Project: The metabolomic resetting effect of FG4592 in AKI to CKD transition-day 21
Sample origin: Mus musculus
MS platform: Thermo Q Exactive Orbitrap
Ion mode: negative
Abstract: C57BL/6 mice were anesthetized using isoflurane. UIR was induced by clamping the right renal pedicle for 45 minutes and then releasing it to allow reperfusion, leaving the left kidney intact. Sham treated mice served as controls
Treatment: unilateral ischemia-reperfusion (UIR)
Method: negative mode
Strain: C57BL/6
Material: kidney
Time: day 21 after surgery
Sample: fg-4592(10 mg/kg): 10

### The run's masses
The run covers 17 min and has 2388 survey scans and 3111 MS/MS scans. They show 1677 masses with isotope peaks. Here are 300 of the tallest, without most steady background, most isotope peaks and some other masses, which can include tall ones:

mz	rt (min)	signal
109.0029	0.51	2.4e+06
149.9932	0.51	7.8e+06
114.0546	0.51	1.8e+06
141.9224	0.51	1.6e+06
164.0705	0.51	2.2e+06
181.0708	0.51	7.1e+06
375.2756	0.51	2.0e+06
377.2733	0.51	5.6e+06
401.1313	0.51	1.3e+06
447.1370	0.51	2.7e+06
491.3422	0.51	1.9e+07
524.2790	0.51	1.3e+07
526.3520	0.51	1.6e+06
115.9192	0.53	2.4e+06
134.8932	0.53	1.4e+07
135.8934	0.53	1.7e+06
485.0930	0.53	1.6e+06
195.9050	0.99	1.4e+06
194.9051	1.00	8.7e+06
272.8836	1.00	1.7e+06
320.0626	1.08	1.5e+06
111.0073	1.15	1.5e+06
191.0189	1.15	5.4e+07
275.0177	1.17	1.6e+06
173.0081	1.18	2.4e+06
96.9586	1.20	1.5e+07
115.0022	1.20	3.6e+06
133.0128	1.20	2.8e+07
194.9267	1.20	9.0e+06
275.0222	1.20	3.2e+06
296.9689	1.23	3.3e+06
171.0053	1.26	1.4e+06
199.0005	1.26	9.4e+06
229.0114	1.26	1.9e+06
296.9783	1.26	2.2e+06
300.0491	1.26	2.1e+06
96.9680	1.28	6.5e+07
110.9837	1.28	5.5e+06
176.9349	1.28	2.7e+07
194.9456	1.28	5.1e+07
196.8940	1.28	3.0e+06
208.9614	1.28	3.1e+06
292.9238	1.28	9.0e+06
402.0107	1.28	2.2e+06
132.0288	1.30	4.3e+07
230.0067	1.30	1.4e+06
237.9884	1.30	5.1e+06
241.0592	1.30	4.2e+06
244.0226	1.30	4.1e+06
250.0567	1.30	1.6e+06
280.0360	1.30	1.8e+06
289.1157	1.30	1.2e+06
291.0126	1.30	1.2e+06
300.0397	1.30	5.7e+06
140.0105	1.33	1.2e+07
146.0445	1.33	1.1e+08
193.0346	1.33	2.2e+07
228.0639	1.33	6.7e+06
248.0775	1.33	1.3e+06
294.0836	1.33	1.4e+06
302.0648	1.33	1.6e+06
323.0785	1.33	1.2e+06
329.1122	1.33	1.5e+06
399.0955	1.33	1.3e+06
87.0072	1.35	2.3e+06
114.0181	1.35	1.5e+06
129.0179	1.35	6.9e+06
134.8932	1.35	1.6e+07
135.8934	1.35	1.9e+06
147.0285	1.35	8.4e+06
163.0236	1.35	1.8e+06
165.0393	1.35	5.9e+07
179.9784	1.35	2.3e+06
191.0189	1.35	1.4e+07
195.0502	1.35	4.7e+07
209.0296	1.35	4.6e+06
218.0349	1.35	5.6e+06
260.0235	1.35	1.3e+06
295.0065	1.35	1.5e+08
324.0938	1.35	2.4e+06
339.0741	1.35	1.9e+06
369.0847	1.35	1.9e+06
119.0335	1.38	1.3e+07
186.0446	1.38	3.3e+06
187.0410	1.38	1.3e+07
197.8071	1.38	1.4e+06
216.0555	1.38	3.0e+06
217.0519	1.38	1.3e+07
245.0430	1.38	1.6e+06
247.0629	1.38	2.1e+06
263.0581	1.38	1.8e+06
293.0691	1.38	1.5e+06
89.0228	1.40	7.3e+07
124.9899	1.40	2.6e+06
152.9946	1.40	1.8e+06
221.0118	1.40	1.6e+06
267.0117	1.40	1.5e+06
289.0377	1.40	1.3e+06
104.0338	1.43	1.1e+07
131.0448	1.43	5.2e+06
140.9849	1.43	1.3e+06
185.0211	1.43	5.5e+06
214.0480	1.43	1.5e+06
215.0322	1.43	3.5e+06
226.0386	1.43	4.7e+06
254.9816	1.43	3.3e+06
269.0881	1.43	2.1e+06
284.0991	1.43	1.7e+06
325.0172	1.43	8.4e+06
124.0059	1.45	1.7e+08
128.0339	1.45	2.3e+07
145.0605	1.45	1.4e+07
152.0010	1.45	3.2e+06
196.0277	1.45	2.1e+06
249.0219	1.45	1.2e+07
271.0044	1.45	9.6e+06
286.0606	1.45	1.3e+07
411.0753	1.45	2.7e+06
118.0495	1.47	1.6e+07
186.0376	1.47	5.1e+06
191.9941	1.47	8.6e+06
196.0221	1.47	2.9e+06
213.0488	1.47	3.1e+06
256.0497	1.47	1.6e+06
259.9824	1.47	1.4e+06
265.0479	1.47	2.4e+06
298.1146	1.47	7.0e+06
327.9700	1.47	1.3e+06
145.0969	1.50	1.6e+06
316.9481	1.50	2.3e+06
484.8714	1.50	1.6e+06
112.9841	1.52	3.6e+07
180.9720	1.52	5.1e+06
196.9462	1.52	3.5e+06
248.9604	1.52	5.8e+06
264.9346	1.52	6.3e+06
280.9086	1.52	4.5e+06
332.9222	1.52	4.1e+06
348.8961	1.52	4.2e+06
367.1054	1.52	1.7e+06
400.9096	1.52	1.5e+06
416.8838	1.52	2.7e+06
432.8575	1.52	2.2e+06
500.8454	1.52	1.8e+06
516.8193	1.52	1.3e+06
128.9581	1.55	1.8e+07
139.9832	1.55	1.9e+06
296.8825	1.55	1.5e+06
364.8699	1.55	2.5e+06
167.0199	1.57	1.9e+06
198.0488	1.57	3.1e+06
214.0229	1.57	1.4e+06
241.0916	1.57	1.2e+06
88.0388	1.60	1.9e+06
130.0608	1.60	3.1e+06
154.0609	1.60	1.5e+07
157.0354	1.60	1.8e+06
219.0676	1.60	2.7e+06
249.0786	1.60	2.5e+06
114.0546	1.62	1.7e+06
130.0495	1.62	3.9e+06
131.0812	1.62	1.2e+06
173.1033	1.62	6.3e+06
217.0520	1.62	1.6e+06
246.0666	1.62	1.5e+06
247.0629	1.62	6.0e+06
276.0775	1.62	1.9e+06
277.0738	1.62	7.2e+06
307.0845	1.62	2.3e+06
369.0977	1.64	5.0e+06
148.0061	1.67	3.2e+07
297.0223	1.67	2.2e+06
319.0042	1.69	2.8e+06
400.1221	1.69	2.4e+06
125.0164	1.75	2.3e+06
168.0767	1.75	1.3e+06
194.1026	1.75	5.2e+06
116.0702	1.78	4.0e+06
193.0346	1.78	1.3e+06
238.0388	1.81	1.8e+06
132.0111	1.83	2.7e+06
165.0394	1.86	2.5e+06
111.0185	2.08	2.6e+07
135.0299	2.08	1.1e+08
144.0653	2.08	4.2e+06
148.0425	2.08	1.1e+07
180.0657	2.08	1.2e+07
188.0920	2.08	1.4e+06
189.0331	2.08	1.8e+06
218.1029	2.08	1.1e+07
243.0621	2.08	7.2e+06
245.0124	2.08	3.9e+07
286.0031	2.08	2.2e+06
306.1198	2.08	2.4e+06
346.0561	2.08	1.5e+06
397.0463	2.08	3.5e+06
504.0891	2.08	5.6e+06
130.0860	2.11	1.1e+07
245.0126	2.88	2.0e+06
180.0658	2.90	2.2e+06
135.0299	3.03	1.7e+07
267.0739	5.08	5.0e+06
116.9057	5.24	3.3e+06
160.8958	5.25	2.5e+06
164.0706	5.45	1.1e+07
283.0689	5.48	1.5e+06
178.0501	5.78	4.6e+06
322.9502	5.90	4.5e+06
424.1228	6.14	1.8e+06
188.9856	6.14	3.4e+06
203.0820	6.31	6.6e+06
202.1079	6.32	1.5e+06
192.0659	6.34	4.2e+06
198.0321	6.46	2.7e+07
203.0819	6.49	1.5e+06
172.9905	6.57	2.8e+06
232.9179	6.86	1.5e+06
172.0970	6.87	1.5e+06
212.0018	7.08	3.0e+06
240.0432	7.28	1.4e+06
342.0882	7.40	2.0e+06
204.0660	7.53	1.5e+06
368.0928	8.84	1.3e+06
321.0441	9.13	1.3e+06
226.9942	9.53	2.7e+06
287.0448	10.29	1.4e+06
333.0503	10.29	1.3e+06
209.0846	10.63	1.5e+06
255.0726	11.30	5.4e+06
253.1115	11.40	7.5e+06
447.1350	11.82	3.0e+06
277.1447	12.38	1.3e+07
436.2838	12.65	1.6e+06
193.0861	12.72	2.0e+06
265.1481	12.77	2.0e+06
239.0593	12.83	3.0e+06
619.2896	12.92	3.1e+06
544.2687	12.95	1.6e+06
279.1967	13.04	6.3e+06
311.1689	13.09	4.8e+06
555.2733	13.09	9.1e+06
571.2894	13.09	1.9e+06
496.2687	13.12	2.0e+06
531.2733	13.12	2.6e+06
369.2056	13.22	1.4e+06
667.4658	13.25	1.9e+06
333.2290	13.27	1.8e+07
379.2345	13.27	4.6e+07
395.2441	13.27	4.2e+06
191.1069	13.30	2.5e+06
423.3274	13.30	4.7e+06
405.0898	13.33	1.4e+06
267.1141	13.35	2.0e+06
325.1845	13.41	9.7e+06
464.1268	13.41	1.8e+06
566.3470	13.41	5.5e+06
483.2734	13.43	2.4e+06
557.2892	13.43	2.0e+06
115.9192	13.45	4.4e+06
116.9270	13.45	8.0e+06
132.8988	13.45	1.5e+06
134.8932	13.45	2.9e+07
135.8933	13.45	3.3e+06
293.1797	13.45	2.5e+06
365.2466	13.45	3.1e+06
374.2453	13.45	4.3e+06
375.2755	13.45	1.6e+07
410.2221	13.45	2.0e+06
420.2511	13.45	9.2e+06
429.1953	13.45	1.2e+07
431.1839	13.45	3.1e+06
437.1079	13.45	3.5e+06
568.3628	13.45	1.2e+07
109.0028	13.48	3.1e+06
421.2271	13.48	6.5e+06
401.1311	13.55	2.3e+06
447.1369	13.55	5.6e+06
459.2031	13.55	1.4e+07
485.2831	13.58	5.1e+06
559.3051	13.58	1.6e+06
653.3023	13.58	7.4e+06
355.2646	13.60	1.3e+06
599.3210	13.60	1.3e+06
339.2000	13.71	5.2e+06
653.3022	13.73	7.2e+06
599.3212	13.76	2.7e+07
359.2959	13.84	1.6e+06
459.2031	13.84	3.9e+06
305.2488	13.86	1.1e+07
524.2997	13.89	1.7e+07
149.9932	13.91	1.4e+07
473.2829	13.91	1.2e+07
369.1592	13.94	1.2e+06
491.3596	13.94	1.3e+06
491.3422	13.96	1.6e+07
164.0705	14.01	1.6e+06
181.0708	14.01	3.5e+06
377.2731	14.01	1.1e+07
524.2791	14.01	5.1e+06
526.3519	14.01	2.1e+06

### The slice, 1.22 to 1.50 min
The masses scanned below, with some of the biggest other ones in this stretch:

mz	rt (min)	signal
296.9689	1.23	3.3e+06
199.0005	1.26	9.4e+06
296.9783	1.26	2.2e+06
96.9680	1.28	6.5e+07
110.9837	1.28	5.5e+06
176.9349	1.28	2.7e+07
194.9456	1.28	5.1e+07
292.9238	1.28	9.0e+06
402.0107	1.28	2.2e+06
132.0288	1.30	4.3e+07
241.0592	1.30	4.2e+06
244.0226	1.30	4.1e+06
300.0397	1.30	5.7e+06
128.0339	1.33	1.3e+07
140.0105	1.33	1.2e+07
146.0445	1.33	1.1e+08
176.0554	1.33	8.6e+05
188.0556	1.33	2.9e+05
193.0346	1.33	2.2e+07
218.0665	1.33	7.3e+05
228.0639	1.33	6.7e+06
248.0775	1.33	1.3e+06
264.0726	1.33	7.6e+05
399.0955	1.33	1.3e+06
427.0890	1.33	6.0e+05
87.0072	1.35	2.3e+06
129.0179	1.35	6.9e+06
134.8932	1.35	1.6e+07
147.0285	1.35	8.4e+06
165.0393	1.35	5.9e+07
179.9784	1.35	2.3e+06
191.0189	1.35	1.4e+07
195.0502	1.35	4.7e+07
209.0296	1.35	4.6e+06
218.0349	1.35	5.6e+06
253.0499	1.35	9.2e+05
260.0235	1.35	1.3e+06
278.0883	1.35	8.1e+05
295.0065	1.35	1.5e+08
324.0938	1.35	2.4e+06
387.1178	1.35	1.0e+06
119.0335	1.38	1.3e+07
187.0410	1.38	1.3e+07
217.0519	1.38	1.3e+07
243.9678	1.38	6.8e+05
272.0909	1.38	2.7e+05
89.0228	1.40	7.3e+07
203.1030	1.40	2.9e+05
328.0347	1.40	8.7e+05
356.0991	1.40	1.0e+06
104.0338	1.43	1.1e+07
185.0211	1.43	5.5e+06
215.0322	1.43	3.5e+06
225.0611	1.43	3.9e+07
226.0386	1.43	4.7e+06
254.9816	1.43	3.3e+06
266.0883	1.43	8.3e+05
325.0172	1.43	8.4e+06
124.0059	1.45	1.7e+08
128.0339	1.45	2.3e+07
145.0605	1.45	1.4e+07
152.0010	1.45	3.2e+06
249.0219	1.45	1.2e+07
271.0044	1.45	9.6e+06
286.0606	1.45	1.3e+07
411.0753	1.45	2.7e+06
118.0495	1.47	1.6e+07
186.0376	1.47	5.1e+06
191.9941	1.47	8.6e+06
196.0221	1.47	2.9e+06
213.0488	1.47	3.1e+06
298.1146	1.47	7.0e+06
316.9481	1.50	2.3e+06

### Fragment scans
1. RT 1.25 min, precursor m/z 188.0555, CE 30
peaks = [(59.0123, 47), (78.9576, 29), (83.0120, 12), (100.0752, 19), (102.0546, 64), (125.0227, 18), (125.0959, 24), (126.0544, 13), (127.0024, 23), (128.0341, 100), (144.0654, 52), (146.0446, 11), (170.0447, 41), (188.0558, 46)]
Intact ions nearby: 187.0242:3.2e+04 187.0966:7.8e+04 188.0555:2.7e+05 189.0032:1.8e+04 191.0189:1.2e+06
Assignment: Formula C7H11NO5, ion [M-H]-. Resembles N-acetyl-dl-glutamic acid (CC(=O)NC(CCC(=O)O)C(=O)O) but not peak for peak; possibly an isomer.
Annotated peaks:
  59.0123: C2H3O2-
  100.0752: C5H10NO- (loss of C2O4)
  102.0546: C4H8NO2- (loss of C3H2O3)
  126.0544: C6H8NO2- (loss of CH2O3)
  128.0341: C5H6NO3- (loss of C2H4O2)
  144.0654: C6H10NO3- (loss of CO2)
  146.0446: C5H8NO4- (loss of C2H2O)
  170.0447: C7H8NO4- (loss of H2O)
  188.0558: precursor

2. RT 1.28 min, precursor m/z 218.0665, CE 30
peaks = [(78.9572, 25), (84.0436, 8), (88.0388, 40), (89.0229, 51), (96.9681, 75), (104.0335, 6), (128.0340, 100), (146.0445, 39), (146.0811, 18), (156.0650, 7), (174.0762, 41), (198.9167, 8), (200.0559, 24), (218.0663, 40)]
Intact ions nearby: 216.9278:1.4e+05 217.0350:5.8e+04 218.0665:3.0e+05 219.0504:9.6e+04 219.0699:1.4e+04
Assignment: The ion is C8H12NO6-.
Annotated peaks:
  84.0436: C4H6NO-
  88.0388: C3H6NO2-
  89.0229: C3H5O3-
  104.0335: C3H6NO3-
  128.0340: C5H6NO3- (loss of C3H6O3)
  146.0445: C5H8NO4- (loss of C3H4O2)
  146.0811: C6H12NO3- (loss of C2O3)
  156.0650: C7H10NO3- (loss of CH2O3)
  174.0762: C7H12NO4- (loss of CO2)
  200.0559: C8H10NO5- (loss of H2O)
  218.0663: precursor

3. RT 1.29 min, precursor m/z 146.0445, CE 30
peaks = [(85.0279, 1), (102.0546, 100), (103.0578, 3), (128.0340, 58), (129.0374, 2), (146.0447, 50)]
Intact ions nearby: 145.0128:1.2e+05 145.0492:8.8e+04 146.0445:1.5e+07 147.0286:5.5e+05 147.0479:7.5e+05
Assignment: The ion is C5H8NO4-.
Annotated peaks:
  102.0546: C4H8NO2- (loss of CO2)
  128.0340: C5H6NO3- (loss of H2O)
  146.0447: precursor

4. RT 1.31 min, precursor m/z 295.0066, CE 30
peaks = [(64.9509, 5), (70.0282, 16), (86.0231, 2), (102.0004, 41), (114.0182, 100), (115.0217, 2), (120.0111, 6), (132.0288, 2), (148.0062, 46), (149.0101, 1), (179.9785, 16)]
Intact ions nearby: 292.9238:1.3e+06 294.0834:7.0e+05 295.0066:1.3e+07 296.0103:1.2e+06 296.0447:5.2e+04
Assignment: Likely formula C8H12N2O6S2 ([M-H]-, ion C8H11N2O6S2-).
Annotated peaks:
  64.9509: HS2-
  70.0282: C3H4NO-
  102.0004: C3H4NOS-
  114.0182: C4H4NO3-
  120.0111: C3H6NO2S-
  148.0062: C4H6NO3S-
  179.9785: C4H6NO3S2-
Candidates for C8H12N2O6S2 [M-H]-, with the chance of each:
  O=CNC(CSSCC(NC=O)C(=O)O)C(=O)O, p=0.48
  O=CNC(CSSCC(C=O)NC(=O)O)C(=O)O, p=0.12
  NC(CSSCC(C(=O)O)N(C=O)C=O)C(=O)O, p=0.06
  not listed, p=0.34

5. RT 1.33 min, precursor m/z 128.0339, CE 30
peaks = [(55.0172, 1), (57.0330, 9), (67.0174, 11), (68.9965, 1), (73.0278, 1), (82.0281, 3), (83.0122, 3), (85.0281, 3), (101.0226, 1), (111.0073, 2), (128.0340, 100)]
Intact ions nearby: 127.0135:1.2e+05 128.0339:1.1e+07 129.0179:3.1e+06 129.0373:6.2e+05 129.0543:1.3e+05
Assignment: Elutes with scan 3, whose fragments include this mass, so it may be a piece broken off in the ion source. Going by this scan only: The ion is C5H6NO3-.
Annotated peaks:
  55.0172: C3H3O- (loss of C2H3NO2)
  57.0330: C3H5O- (loss of C2HNO2)
  67.0174: C4H3O- (loss of CH3NO2)
  68.9965: C3HO2- (loss of C2H5NO)
  73.0278: C3H5O2- (loss of C2HNO)
  82.0281: C4H4NO- (loss of CH2O2)
  83.0122: C4H3O2- (loss of CH3NO)
  85.0281: C4H5O2- (loss of HNCO)
  101.0226: C4H5O3- (loss of HCN)
  111.0073: C5H3O3- (loss of NH3)
  128.0340: precursor

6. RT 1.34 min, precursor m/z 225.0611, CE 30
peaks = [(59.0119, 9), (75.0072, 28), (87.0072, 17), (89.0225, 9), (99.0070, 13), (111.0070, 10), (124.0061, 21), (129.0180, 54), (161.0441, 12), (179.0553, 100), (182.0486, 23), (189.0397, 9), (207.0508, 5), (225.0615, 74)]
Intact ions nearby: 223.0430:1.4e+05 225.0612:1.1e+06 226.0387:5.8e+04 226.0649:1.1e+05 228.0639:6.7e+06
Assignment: Formula candidates: C8H9N4O4-, score 0.24. Losses from the precursor: CH2O2 to 179.0553, CH2O2 + H2O to 161.0441. Fragments with one fitting formula: 89.0225 C3H5O3-, 87.0072 C3H3O3-, 75.0072 C2H3O3-, 59.0119 C2H3O2-.

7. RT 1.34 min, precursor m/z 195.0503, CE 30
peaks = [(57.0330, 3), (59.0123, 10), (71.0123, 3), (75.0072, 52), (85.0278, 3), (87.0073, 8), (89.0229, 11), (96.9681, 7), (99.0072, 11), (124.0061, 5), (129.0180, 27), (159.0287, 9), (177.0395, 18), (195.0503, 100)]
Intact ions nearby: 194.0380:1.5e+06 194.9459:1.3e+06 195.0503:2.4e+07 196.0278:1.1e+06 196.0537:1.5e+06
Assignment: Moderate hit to Gluconic acid, O=C(O)C(O)C(O)C(O)C(O)CO; C6H12O7 as [M-H]-. The formula is firmer than the structure.
Annotated peaks:
  57.0330: C3H5O-
  59.0123: C2H3O2-
  71.0123: C3H3O2-
  75.0072: C2H3O3-
  85.0278: C4H5O2-
  87.0073: C3H3O3-
  89.0229: C3H5O3-
  99.0072: C4H3O3-
  129.0180: C5H5O4-
  159.0287: C6H7O5- (loss of 2 H2O)
  177.0395: C6H9O6- (loss of H2O)
  195.0503: precursor

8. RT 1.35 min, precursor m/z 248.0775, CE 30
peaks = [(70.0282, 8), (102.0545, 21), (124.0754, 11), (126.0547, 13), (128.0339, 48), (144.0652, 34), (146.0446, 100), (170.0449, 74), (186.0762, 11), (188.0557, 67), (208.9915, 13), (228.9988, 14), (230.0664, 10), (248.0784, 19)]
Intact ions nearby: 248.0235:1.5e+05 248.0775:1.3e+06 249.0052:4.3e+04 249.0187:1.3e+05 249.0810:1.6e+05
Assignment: The ion is C9H14NO7-. Likely class: Carboxylic acids and derivatives.
Annotated peaks:
  70.0282: C3H4NO-
  102.0545: C4H8NO2-
  124.0754: C7H10NO-
  126.0547: C6H8NO2-
  128.0339: C5H6NO3-
  144.0652: C6H10NO3-
  146.0446: C5H8NO4-
  170.0449: C7H8NO4- (loss of C2H6O3)
  186.0762: C8H12NO4- (loss of CH2O3)
  188.0557: C7H10NO5- (loss of C2H4O2)
  230.0664: C9H12NO6- (loss of H2O)

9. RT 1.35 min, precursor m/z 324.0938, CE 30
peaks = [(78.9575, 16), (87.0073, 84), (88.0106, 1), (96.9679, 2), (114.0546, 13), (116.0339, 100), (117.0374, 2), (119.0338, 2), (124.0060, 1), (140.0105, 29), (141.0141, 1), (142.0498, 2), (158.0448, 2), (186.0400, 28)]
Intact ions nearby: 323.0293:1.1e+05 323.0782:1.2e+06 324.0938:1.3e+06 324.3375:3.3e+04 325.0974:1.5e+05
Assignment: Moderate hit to N-Glycolylneuraminic acid, O=C(CO)NC1C(O)CC(O)(C(=O)O)OC1C(O)C(O)CO; C11H19NO10 as [M-H]-. The formula is firmer than the structure.
Annotated peaks:
  87.0073: C3H3O3-
  114.0546: C5H8NO2-
  116.0339: C4H6NO3-
  186.0400: C7H8NO5-

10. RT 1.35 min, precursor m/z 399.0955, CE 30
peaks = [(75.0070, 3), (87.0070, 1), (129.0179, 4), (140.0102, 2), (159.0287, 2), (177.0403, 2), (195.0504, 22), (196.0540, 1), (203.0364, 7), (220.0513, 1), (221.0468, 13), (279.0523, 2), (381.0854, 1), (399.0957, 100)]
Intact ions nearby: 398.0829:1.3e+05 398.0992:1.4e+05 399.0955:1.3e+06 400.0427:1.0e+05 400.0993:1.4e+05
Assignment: Formula candidates: C15H19N4O7S-, score 0.44. Fragments with one fitting formula: 75.0070 C2H3O3-.

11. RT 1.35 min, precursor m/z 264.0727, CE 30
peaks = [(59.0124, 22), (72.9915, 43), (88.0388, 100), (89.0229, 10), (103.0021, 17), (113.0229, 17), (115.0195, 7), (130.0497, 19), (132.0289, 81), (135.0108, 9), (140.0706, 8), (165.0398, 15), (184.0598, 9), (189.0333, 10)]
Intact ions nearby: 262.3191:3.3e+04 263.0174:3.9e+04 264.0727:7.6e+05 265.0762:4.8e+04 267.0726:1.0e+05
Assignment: Best ion formula, uncertain: C9H14NO8-. This ion alone may not settle the call.
Annotated peaks:
  59.0124: C2H3O2-
  72.9915: C2HO3-
  88.0388: C3H6NO2-
  89.0229: C3H5O3-
  103.0021: C3H3O4-
  113.0229: C5H5O3-
  130.0497: C5H8NO3-
  132.0289: C4H6NO4-
  140.0706: C7H10NO2-
  165.0398: C5H9O6- (loss of C4H5NO2)
  184.0598: C8H10NO4- (loss of CH4O4)

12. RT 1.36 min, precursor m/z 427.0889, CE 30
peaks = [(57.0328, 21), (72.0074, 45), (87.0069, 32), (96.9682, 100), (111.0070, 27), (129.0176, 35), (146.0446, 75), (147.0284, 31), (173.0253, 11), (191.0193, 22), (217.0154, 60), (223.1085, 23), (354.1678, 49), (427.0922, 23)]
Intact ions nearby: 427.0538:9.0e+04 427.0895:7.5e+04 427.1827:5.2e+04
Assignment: Fragments with one fitting formula: 87.0069 C3H3O3-, 72.0074 C2H2NO2-, 57.0328 C3H5O-. The spectrum may be mixed.

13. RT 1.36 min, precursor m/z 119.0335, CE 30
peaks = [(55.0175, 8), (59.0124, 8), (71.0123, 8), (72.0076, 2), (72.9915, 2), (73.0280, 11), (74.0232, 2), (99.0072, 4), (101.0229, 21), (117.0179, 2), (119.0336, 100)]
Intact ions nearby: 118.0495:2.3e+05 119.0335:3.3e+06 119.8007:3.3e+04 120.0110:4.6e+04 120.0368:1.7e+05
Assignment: The ion is C4H7O4-. May be an in-source fragment.
Annotated peaks:
  55.0175: C3H3O- (loss of CH2O2 + H2O)
  59.0124: C2H3O2- (loss of C2H4O2)
  71.0123: C3H3O2- (loss of CH4O2)
  72.9915: C2HO3- (loss of C2H6O)
  73.0280: C3H5O2- (loss of CH2O2)
  101.0229: C4H5O3- (loss of H2O)
  119.0336: precursor

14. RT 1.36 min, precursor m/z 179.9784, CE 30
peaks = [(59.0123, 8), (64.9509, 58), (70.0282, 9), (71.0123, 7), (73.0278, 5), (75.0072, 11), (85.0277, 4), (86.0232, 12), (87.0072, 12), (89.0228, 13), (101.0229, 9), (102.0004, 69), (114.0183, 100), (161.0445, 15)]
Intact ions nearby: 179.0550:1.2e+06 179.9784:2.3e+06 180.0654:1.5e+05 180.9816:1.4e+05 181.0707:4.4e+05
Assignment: Comes out with scan 4, whose fragments include this mass, so it may be a piece formed before the scan. From this scan alone: The ion is C4H6NO3S2-.
Annotated peaks:
  59.0123: C2H3O2-
  64.9509: HS2-
  70.0282: C3H4NO-
  71.0123: C3H3O2-
  73.0278: C3H5O2-
  75.0072: C2H3O3-
  85.0277: C4H5O2- (loss of HNOS2)
  86.0232: C3H4NO2- (loss of CH2OS2)
  87.0072: C3H3O3- (loss of CH3NS2)
  89.0228: C3H5O3- (loss of CHNS2)
  101.0229: C4H5O3- (loss of HNS2)
  102.0004: C3H4NOS- (loss of CH2O2S)
  114.0183: C4H4NO3- (loss of H2S2)

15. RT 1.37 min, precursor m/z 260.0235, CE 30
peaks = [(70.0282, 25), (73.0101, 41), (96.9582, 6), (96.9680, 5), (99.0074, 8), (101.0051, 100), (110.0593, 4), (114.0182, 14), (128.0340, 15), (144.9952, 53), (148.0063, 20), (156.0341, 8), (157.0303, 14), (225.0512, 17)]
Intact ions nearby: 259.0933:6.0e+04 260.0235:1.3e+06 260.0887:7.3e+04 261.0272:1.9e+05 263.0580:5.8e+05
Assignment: Formula candidates: C9H10NO6S-, score 0.55. The first would be C9H11NO6S as [M-H]-. If C9H10NO6S-: assigned product ions: 157.0303 C7H9O2S-, 148.0063 C4H6NO3S-, 144.9952 C5H5O3S-, 128.0340 C5H6NO3-, 114.0182 C4H4NO3-, 110.0593 C6H8NO-, 101.0051 C4H5OS-, 99.0074 C4H3O3-, 96.9582 HO4S-, 73.0101 C3H5S-, 70.0282 C3H4NO-.

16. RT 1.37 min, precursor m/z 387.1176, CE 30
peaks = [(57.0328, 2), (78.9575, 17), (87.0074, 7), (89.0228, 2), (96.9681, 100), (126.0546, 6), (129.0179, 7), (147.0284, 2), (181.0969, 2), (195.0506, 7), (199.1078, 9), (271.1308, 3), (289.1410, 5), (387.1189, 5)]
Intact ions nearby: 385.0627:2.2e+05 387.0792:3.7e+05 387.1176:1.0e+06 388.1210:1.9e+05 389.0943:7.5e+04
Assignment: Likely formula C12H25N2O10P ([M-H]-, ion C12H24N2O10P-).
Annotated peaks:
  78.9575: O3P-
  87.0074: C3H3O3-
  96.9681: H2O4P-
  126.0546: C6H8NO2-
  129.0179: C5H5O4-

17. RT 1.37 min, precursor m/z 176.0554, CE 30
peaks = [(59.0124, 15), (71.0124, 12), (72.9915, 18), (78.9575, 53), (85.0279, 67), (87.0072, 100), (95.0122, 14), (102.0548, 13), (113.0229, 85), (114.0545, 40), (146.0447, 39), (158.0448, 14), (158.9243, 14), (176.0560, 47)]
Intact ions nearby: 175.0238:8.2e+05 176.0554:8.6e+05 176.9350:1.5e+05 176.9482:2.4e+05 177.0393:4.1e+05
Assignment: Best ion formula, uncertain: C6H10NO5-. This ion alone may not settle the call.
Annotated peaks:
  59.0124: C2H3O2-
  71.0124: C3H3O2-
  72.9915: C2HO3-
  85.0279: C4H5O2- (loss of C2H5NO3)
  87.0072: C3H3O3- (loss of C3H7NO2)
  95.0122: C5H3O2-
  102.0548: C4H8NO2- (loss of C2H2O3)
  113.0229: C5H5O3- (loss of CH5NO2)
  114.0545: C5H8NO2- (loss of CH2O3)
  146.0447: C5H8NO4- (loss of CH2O)
  158.0448: C6H8NO4- (loss of H2O)
  176.0560: precursor

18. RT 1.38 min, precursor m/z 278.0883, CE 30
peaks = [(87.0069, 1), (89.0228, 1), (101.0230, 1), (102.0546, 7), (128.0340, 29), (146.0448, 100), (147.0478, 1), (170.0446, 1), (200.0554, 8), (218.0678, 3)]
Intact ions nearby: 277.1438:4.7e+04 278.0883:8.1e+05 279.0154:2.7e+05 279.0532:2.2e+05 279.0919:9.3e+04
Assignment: The ion is C10H16NO8-.
Annotated peaks:
  102.0546: C4H8NO2-
  128.0340: C5H6NO3-
  146.0448: C5H8NO4-
  200.0554: C8H10NO5- (loss of C2H6O3)

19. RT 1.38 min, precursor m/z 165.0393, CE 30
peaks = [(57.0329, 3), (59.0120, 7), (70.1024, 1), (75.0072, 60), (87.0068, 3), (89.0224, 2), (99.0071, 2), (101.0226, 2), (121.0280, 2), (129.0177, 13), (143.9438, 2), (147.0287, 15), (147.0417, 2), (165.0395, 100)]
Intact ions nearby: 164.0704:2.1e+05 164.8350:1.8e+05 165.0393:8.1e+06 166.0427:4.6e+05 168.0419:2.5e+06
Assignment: The ion is C5H9O6-.
Annotated peaks:
  57.0329: C3H5O-
  59.0120: C2H3O2-
  75.0072: C2H3O3- (loss of C3H6O3)
  87.0068: C3H3O3- (loss of C2H6O3)
  129.0177: C5H5O4- (loss of 2 H2O)
  147.0287: C5H7O5- (loss of H2O)
  165.0395: precursor

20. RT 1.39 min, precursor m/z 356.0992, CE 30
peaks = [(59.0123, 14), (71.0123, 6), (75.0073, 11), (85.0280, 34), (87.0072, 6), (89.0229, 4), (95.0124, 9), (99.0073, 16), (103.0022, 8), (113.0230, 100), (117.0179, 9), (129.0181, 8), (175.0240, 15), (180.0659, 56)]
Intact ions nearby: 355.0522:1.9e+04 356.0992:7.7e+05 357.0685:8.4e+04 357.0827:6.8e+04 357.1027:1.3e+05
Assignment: Likely formula C15H19NO9 ([M-H]-, ion C15H18NO9-).
Annotated peaks:
  59.0123: C2H3O2-
  71.0123: C3H3O2-
  75.0073: C2H3O3-
  85.0280: C4H5O2-
  87.0072: C3H3O3-
  89.0229: C3H5O3-
  95.0124: C5H3O2-
  99.0073: C4H3O3-
  103.0022: C3H3O4-
  113.0230: C5H5O3-
  117.0179: C4H5O4-
  129.0181: C5H5O4-
  175.0240: C6H7O6-
  180.0659: C9H10NO3-
Candidates for C15H19NO9 [M-H]-, with the chance of each:
  2-methoxyacetaminophen glucuronide, COc1cc(OC2OC(C(=O)O)C(O)C(O)C2O)ccc1NC(C)=O, p=0.07
  COc1cc(NC(C)=O)ccc1OC1OC(C(=O)O)C(O)C(O)C1O, p=0.04
  not listed, p=0.89

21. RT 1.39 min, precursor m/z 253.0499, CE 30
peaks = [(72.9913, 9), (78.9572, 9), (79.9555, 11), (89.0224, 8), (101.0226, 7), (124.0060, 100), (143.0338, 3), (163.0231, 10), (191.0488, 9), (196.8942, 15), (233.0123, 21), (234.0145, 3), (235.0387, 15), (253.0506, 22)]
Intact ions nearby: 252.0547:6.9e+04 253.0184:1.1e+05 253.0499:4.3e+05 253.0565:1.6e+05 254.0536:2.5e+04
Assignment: Formula candidates: C7H13N2O6S-, score 0.21. Losses from the precursor: H2O to 235.0387, C5H7NO3 to 124.0060. Fragments with one fitting formula: 89.0224 C3H5O3-, 72.9913 C2HO3-.

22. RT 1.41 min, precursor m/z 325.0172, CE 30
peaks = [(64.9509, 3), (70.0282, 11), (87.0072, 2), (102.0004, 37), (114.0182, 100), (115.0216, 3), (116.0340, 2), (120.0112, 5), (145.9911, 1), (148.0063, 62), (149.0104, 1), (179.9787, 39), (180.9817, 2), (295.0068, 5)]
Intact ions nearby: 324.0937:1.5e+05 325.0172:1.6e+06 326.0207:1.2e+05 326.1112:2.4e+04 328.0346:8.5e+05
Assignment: Fragments with one fitting formula: 114.0182 C4H4NO3-, 70.0282 C3H4NO-.

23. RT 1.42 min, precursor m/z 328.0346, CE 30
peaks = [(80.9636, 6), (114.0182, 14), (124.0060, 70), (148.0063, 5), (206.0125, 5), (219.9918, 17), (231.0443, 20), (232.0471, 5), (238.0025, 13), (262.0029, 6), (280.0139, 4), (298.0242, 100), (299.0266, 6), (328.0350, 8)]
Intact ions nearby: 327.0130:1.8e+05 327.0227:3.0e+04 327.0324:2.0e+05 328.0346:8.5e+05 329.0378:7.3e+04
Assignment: Losses from the precursor: CH2O to 298.0242. Fragments with one fitting formula: 114.0182 C4H4NO3-.

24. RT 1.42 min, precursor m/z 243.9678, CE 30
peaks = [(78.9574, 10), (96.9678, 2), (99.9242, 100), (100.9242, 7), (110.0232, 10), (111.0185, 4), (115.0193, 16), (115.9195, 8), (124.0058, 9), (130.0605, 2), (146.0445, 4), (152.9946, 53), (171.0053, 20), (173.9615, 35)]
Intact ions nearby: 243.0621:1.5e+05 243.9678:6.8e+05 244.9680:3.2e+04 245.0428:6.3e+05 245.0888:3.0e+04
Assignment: Likely inorganic or metal-containing ion.

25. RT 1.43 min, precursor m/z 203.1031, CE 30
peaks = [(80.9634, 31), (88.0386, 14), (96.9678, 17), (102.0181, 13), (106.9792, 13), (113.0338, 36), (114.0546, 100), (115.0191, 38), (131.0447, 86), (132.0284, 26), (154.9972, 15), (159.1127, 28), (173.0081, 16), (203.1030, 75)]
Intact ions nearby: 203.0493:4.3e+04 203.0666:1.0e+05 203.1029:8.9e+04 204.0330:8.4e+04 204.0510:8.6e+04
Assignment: Likely formula C8H16N2O4 ([M-H]-, ion C8H15N2O4-). The spectrum may be mixed.
Annotated peaks:
  88.0386: C3H6NO2-
  102.0181: C3H4NO3-
  113.0338: C4H5N2O2- (loss of C4H10O2)
  114.0546: C5H8NO2- (loss of C3H7NO2)
  131.0447: C4H7N2O3- (loss of C4H8O)
  132.0284: C4H6NO4- (loss of C4H9N)
  159.1127: C7H15N2O2- (loss of CO2)
  203.1030: precursor
Candidates for C8H16N2O4 [M-H]-, with the chance of each:
  CML - carboxymethyl lysine, NC(CCCCNCC(=O)O)C(=O)O, p=0.26
  COCC(=O)NC(CCCN)C(=O)O (in silico), p=0.03
  not listed, p=0.71

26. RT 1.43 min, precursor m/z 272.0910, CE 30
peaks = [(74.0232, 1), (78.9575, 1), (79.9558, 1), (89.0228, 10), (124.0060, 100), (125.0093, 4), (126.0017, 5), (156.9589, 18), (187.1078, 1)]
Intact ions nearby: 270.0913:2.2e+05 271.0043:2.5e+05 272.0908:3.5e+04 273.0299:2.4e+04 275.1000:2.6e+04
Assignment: Formula candidates: C7H18N3O6S-, score 0.32. Fragments with one fitting formula: 89.0228 C3H5O3-.

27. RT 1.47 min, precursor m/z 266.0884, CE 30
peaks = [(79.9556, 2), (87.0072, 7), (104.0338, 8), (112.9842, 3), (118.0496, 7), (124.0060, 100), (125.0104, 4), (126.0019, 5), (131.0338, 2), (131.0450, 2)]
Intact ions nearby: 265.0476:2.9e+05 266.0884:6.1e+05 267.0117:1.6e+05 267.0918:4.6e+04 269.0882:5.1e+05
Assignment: Best ion formula, uncertain: C9H16NO8-. This scan alone may not settle the call. Much of the strong signal is not assigned to this ion.

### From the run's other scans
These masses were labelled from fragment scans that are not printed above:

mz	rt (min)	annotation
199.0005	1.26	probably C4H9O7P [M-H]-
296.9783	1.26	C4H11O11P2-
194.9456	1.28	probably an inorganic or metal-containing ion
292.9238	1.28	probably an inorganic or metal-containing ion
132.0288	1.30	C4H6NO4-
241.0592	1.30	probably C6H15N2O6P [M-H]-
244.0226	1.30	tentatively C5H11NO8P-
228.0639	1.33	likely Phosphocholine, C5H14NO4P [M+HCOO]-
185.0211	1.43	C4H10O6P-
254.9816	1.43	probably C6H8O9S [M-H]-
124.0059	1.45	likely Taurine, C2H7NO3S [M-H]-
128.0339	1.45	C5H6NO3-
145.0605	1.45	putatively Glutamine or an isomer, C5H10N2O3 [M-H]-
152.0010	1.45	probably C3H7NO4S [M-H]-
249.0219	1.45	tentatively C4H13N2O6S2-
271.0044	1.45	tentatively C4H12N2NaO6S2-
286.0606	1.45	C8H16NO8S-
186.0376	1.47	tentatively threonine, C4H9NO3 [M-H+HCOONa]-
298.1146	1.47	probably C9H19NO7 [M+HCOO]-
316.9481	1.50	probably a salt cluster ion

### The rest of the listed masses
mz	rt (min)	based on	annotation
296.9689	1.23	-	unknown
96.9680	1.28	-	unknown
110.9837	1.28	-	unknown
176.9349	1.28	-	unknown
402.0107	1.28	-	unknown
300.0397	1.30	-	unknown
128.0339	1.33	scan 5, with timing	C5H6NO3-, probably an in-source fragment of the molecule that gives 146.0445 (C5H8NO4-)
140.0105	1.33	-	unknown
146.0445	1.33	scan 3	C5H8NO4-
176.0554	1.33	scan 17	tentatively C6H10NO5-
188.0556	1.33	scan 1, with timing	tentatively N-acetyl-dl-glutamic acid or an isomer, C7H11NO5 [M-H]-, though it may just be an in-source fragment of the molecule that gives 248.0775 (C9H14NO7-)
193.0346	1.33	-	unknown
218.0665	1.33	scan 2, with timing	probably [M-H]- of the molecule that gives 278.0883 (C8H13NO6)
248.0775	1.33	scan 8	C9H14NO7-
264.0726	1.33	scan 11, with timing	probably [M+HCOO]- of the molecule that gives 278.0883 (C8H13NO6)
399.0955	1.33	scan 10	unknown
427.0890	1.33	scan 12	unknown
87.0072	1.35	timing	probably an in-source fragment of the molecule that gives 195.0502 (tentatively Gluconic acid or an isomer)
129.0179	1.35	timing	probably an in-source fragment of the molecule that gives 195.0502 (tentatively Gluconic acid or an isomer)
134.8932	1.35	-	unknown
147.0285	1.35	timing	probably an in-source fragment of the molecule that gives 165.0393 (C5H9O6-)
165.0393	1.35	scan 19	C5H9O6-
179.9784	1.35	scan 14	C4H6NO3S2-
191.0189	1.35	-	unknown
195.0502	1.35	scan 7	tentatively Gluconic acid or an isomer, C6H12O7 [M-H]-
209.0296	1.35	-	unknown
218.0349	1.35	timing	probably [M+Cl]- of the molecule that gives 228.0639 (likely Phosphocholine)
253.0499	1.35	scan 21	unknown
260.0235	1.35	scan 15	unknown
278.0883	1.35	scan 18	C10H16NO8-, which with 218.0665 and 264.0726 fits [M+CH3COO]- of C8H13NO6
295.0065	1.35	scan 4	probably C8H12N2O6S2 [M-H]-
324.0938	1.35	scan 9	tentatively N-Glycolylneuraminic acid or an isomer, C11H19NO10 [M-H]-
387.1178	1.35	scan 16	probably C12H25N2O10P [M-H]-
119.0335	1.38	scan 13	C4H7O4-
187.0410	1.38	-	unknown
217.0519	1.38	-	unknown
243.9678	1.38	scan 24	probably an inorganic or metal-containing ion
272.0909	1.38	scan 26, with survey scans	probably an isotope peak of 269.0881
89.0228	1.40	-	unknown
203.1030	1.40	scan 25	probably C8H16N2O4 [M-H]- (the spectrum may be mixed)
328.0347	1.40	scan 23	unknown
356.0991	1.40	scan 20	probably C15H19NO9 [M-H]-
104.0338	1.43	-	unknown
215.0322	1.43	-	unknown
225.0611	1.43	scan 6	unknown
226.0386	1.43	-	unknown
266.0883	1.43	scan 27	tentatively C9H16NO8- (the spectrum may be mixed)
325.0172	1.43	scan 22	unknown
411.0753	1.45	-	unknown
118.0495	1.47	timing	probably [M-H]- of the molecule that gives 186.0376 (tentatively threonine)
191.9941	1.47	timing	probably [M-H+HCOONa]- of the molecule that gives 124.0059 (likely Taurine)
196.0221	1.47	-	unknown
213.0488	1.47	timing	probably [M-H+HCOONa]- of the molecule that gives 145.0605 (putatively Glutamine or an isomer)

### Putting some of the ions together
- At 1.33 min, 2 masses probably come from one molecule, likely Phosphocholine (C5H14NO4P): 228.0639 [M+HCOO]- and 218.0349 [M+Cl]-.
- At 1.35 min, 3 masses probably come from one molecule, tentatively Gluconic acid or an isomer (C6H12O7): 195.0502 [M-H]-, 87.0072 fragment and 129.0179 fragment.
- At 1.35 min, 3 masses probably come from one molecule, C8H13NO6: 278.0883 [M+CH3COO]-, 218.0665 [M-H]- and 264.0726 [M+HCOO]-.
- At 1.45 min, 2 masses probably come from one molecule, likely Taurine (C2H7NO3S): 124.0059 [M-H]- and 191.9941 [M-H+HCOONa]-.
- At 1.45 min, 2 masses probably come from one molecule, putatively Glutamine or an isomer (C5H10N2O3): 145.0605 [M-H]- and 213.0488 [M-H+HCOONa]-.
- At 1.47 min, 2 masses probably come from one molecule, tentatively threonine (C4H9NO3): 186.0376 [M-H+HCOONa]- and 118.0495 [M-H]-.